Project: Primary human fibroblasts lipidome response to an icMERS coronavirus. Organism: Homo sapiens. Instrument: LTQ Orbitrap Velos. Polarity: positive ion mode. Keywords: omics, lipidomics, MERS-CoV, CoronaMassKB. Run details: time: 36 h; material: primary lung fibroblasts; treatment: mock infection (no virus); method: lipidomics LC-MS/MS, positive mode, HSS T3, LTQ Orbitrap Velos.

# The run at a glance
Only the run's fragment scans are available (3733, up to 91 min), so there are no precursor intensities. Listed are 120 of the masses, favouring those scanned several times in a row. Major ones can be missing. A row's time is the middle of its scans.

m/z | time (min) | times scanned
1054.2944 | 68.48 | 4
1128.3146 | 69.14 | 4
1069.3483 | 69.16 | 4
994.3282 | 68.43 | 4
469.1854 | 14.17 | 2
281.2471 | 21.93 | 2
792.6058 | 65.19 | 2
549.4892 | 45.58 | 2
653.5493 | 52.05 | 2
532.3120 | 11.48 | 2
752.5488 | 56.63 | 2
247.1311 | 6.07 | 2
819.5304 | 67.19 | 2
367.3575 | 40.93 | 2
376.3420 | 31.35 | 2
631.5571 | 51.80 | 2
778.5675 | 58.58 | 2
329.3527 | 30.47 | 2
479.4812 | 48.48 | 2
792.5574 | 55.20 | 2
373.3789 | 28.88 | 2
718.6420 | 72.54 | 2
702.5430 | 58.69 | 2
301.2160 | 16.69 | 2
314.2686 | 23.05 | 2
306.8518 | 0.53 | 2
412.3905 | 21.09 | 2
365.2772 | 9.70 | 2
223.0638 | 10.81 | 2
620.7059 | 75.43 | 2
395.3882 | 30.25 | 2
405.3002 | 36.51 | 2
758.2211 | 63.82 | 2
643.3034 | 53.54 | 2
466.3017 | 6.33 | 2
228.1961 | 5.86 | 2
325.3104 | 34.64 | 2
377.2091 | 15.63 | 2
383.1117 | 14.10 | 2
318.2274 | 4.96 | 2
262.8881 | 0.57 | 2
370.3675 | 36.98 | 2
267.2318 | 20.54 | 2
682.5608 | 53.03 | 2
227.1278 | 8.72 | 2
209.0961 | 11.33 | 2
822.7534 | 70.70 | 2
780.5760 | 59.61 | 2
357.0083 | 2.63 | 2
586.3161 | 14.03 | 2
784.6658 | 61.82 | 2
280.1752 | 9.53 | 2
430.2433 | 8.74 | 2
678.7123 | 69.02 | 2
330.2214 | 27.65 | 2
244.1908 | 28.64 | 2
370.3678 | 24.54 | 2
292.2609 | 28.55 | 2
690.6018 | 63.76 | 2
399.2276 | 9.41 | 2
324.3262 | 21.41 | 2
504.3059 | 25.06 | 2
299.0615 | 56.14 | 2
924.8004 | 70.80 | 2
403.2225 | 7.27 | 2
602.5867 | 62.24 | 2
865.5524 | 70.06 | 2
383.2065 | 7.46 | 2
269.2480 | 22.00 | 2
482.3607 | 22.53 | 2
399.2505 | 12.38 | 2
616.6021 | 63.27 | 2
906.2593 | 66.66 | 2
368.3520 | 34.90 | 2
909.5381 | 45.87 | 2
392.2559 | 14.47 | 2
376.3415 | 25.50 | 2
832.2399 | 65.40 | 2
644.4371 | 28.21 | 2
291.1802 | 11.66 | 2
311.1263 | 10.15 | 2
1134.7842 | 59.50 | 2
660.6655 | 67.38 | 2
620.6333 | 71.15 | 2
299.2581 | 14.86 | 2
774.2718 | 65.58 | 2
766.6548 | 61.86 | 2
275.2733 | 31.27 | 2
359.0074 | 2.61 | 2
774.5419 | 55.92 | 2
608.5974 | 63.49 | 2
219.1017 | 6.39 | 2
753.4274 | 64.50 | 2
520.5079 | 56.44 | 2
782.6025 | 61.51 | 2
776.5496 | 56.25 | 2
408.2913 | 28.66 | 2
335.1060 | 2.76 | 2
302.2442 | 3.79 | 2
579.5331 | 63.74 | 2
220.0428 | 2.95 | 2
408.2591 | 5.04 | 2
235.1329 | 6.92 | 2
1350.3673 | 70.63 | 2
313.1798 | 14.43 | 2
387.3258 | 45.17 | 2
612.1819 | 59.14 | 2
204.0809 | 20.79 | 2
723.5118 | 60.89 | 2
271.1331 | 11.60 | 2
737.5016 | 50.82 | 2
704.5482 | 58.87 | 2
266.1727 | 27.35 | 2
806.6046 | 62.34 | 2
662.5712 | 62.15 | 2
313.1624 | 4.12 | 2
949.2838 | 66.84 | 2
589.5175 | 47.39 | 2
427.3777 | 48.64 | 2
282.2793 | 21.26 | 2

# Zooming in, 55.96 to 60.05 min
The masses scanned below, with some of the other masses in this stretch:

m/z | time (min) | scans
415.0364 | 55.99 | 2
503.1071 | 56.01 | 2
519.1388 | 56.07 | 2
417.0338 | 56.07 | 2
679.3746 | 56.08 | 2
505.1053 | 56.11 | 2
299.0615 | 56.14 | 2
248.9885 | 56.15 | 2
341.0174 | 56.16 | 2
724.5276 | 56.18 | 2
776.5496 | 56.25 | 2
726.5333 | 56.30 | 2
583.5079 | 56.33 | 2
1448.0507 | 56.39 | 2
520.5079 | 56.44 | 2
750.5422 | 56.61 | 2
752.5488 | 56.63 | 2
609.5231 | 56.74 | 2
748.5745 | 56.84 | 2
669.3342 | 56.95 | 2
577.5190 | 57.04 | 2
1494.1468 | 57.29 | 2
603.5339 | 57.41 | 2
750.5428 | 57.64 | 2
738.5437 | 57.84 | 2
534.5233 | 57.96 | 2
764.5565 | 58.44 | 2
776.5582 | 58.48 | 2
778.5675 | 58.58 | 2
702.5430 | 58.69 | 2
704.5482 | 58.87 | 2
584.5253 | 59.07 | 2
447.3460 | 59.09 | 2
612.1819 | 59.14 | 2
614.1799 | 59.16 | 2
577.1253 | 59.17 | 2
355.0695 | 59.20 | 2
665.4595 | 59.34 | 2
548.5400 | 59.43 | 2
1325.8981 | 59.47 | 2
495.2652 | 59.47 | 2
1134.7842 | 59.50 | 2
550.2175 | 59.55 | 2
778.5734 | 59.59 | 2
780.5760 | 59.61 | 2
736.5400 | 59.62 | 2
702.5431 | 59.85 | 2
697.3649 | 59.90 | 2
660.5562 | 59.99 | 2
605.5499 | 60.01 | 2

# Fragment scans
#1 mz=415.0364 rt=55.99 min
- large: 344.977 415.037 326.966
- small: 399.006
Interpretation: Likely inorganic or metal-containing ion. Estimated probability 0.80.

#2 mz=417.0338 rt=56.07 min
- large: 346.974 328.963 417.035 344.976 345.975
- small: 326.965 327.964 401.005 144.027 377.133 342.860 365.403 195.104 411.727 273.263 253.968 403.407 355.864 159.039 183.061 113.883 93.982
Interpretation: Likely inorganic or metal-containing ion. Estimated probability 0.80.

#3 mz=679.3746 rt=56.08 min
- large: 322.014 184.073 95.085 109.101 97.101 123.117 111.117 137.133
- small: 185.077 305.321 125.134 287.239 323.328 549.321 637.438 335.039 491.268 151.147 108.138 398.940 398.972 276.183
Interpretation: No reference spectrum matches. Formula: undetermined. By mass alone: 137.133 C10H17+, 123.117 C9H15+, 111.117 C8H15+, 109.101 C8H13+, 97.101 C7H13+, 95.085 C7H11+.

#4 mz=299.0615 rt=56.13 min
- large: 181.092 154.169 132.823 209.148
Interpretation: [M+H]+ of C12H15N2O3PS; a weak lead is Quinalphos, CCOP(=S)(OCC)Oc1cnc2ccccc2n1 or something close to it.

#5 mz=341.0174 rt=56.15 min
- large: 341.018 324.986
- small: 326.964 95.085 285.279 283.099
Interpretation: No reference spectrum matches. Ranked ion formulas (unconfirmed): C14H14ClN2O2S2+ 0.21.

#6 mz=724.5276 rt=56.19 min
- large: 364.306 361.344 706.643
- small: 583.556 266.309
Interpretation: Composition C41H75NO7P+; not identified further. This scan alone may not settle the call.

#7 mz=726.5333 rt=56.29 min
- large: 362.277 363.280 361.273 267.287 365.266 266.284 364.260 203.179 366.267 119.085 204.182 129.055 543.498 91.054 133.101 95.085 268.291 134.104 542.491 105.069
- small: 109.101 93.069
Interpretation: Best ion formula, uncertain: C41H75NO7P+. The selected precursor is its M+2 isotope peak. Estimated probability 0.62.

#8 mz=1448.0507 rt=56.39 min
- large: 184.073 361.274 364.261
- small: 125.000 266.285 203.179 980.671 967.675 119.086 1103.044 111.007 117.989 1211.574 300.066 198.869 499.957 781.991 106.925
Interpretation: Probably PE O-36:5, C41H74NO7P, as [2M+H]+. This ion alone may not settle the call. Estimated probability 0.89.
Peaks: 125.000 = C2H6O4P+; 184.073 = C5H15NO4P+; 203.179 = C15H23+; 266.285 = C18H36N+; 361.274 = C23H37O3+; 364.261 = C18H39NO4P+

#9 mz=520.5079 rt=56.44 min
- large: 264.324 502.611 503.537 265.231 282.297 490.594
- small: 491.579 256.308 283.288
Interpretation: Composition C34H66NO2+; not identified further. This scan alone may not settle the call. Some main peaks are unassigned, so the spectrum may be mixed.

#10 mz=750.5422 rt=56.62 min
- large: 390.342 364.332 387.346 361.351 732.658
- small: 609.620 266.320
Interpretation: Composition C43H77NO7P+; not identified further. This scan alone may not settle the call. Estimated probability 0.96.
Peaks: 387.346 = C23H47O4+

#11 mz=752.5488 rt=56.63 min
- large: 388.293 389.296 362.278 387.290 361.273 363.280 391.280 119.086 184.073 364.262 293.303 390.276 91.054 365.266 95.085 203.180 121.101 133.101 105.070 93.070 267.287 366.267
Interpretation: Best ion formula, uncertain: C43H77NO7P+. The selected precursor is its M+2 isotope peak. Estimated probability 0.86.

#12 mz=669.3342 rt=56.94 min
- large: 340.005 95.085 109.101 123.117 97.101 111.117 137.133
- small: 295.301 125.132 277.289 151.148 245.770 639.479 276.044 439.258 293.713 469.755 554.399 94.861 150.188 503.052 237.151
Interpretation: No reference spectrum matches. Formula: undetermined. By mass alone: 137.133 C10H17+, 125.132 C9H17+, 123.117 C9H15+, 111.117 C8H15+, 109.101 C8H13+, 97.101 C7H13+, 95.085 C7H11+.

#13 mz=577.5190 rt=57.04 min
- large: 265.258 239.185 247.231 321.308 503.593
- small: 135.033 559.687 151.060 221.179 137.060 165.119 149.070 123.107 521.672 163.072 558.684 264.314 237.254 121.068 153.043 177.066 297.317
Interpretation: Best ion formula, uncertain: C37H69O4+. This scan alone may not settle the call.

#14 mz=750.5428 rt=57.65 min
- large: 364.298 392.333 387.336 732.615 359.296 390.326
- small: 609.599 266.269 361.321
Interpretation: Composition C43H77NO7P+; not identified further. This scan alone may not settle the call.

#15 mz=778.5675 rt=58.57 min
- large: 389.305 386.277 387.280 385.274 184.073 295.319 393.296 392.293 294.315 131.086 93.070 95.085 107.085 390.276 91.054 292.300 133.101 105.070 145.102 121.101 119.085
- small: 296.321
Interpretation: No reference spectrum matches. Formula: undetermined. By mass alone: 145.102 C11H13+, 133.101 C10H13+, 131.086 C10H11+, 121.101 C9H13+, 119.085 C9H11+, 107.085 C8H11+, 105.070 C8H9+, 95.085 C7H11+, 93.070 C7H9+, 91.054 C7H7+.

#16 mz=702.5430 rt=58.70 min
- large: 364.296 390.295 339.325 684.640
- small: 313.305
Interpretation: Composition C39H77NO7P+; not identified further. This scan alone may not settle the call. Estimated probability 0.97.
Peaks: 339.325 = C22H43O2+; 364.296 = C23H40O3+•

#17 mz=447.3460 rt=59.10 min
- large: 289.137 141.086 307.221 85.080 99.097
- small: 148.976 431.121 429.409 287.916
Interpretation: Best ion formula, uncertain: C28H47O4+. Some main peaks are unassigned, so the spectrum may be mixed.

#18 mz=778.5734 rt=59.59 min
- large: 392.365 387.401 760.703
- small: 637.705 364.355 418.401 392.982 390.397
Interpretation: Composition C45H81NO7P+; not identified further. This scan alone may not settle the call. Estimated probability 0.98.

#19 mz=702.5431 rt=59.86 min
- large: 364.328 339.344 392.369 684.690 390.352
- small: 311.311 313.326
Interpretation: Composition C39H77NO7P+; not identified further. This scan alone may not settle the call.

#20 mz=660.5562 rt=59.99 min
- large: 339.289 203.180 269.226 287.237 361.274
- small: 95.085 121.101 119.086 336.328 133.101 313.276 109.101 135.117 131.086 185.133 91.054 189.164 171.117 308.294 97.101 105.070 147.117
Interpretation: Best ion formula, uncertain: C41H74NO5+.
Peaks: 91.054 = C7H7+; 95.085 = C7H11+; 97.101 = C7H13+; 105.070 = C8H9+; 109.101 = C8H13+; 119.086 = C9H11+; 121.101 = C9H13+; 131.086 = C10H11+; 133.101 = C10H13+; 135.117 = C10H15+; 147.117 = C11H15+; 171.117 = C13H15+; 185.133 = C14H17+; 189.164 = C14H21+; 203.180 = C15H23+; 269.226 = C20H29+; 287.237 = C20H31O+; 308.294 = C20H38NO+; 339.289 = C21H39O3+; 361.274 = C23H37O3+

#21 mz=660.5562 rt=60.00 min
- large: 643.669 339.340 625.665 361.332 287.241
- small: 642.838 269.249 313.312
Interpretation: Likely inorganic or metal-containing ion. Estimated probability 0.80.

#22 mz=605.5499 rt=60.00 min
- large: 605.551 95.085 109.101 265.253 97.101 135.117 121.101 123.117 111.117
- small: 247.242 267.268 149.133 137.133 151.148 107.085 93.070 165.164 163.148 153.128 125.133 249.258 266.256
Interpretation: Likely formula C39H74O5 ([M+H-H2O]+, ion C39H73O4+). Estimated probability 0.95.
Peaks: 93.070 = C7H9+; 95.085 = C7H11+; 97.101 = C7H13+; 107.085 = C8H11+; 109.101 = C8H13+; 111.117 = C8H15+; 121.101 = C9H13+; 123.117 = C9H15+; 125.133 = C9H17+; 135.117 = C10H15+; 137.133 = C10H17+; 149.133 = C11H17+; 151.148 = C11H19+; 153.128 = C10H17O+; 163.148 = C12H19+; 165.164 = C12H21+; 247.242 = C18H31+; 249.258 = C18H33+; 265.253 = C18H33O+; 267.268 = C18H35O+; 605.551 = C39H73O4+ precursor

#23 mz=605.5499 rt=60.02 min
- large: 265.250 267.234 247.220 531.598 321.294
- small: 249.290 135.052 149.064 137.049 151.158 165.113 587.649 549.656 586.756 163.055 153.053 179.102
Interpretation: Best ion formula, uncertain: C39H73O4+.

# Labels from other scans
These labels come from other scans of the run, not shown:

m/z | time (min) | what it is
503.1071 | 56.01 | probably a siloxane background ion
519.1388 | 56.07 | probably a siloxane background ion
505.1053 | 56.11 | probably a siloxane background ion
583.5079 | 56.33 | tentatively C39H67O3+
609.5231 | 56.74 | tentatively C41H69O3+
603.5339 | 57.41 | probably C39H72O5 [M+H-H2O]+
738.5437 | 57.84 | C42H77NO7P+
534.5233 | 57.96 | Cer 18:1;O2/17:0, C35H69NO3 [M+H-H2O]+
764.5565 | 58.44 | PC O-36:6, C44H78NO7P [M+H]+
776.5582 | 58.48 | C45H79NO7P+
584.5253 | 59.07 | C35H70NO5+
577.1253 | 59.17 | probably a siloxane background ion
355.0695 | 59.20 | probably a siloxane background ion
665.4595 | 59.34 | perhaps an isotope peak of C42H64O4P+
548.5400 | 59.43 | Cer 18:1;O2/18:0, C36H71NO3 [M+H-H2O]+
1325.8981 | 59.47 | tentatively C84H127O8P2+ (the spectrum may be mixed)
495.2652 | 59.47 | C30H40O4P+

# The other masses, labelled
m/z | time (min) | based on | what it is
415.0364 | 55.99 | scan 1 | probably an inorganic or metal-containing ion
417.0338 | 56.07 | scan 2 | probably an inorganic or metal-containing ion
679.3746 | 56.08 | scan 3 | not assigned
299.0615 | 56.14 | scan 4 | tentatively Quinalphos or an isomer, C12H15N2O3PS [M+H]+
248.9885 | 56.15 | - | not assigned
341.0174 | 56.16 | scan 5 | not assigned
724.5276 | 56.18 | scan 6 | probably C41H75NO7P+
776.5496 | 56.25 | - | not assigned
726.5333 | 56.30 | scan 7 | perhaps an isotope peak of C41H75NO7P+
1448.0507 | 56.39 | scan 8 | likely PE O-36:5, C41H74NO7P [2M+H]+
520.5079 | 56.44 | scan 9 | probably C34H66NO2+ (the spectrum may be mixed)
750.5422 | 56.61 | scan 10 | probably C43H77NO7P+
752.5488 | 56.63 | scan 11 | perhaps an isotope peak of C43H77NO7P+
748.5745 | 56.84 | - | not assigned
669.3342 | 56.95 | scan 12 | not assigned
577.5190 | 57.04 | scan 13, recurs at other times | tentatively C37H69O4+ (perhaps background, or a peak's tail)
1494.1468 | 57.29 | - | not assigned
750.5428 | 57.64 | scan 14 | probably C43H77NO7P+
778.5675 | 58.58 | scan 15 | not assigned
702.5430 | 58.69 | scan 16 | probably C39H77NO7P+
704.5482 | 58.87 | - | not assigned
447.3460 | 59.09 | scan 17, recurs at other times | tentatively C28H47O4+ (the spectrum may be mixed) (perhaps background, or a peak's tail)
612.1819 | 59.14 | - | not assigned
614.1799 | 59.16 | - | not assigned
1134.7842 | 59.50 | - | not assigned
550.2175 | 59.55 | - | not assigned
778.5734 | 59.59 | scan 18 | probably C45H81NO7P+
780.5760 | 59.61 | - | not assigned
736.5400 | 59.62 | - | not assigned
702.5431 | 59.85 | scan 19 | probably C39H77NO7P+
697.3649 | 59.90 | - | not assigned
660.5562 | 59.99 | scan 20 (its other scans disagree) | tentatively C41H74NO5+
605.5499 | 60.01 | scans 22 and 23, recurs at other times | probably C39H74O5 [M+H-H2O]+ (perhaps background, or a peak's tail)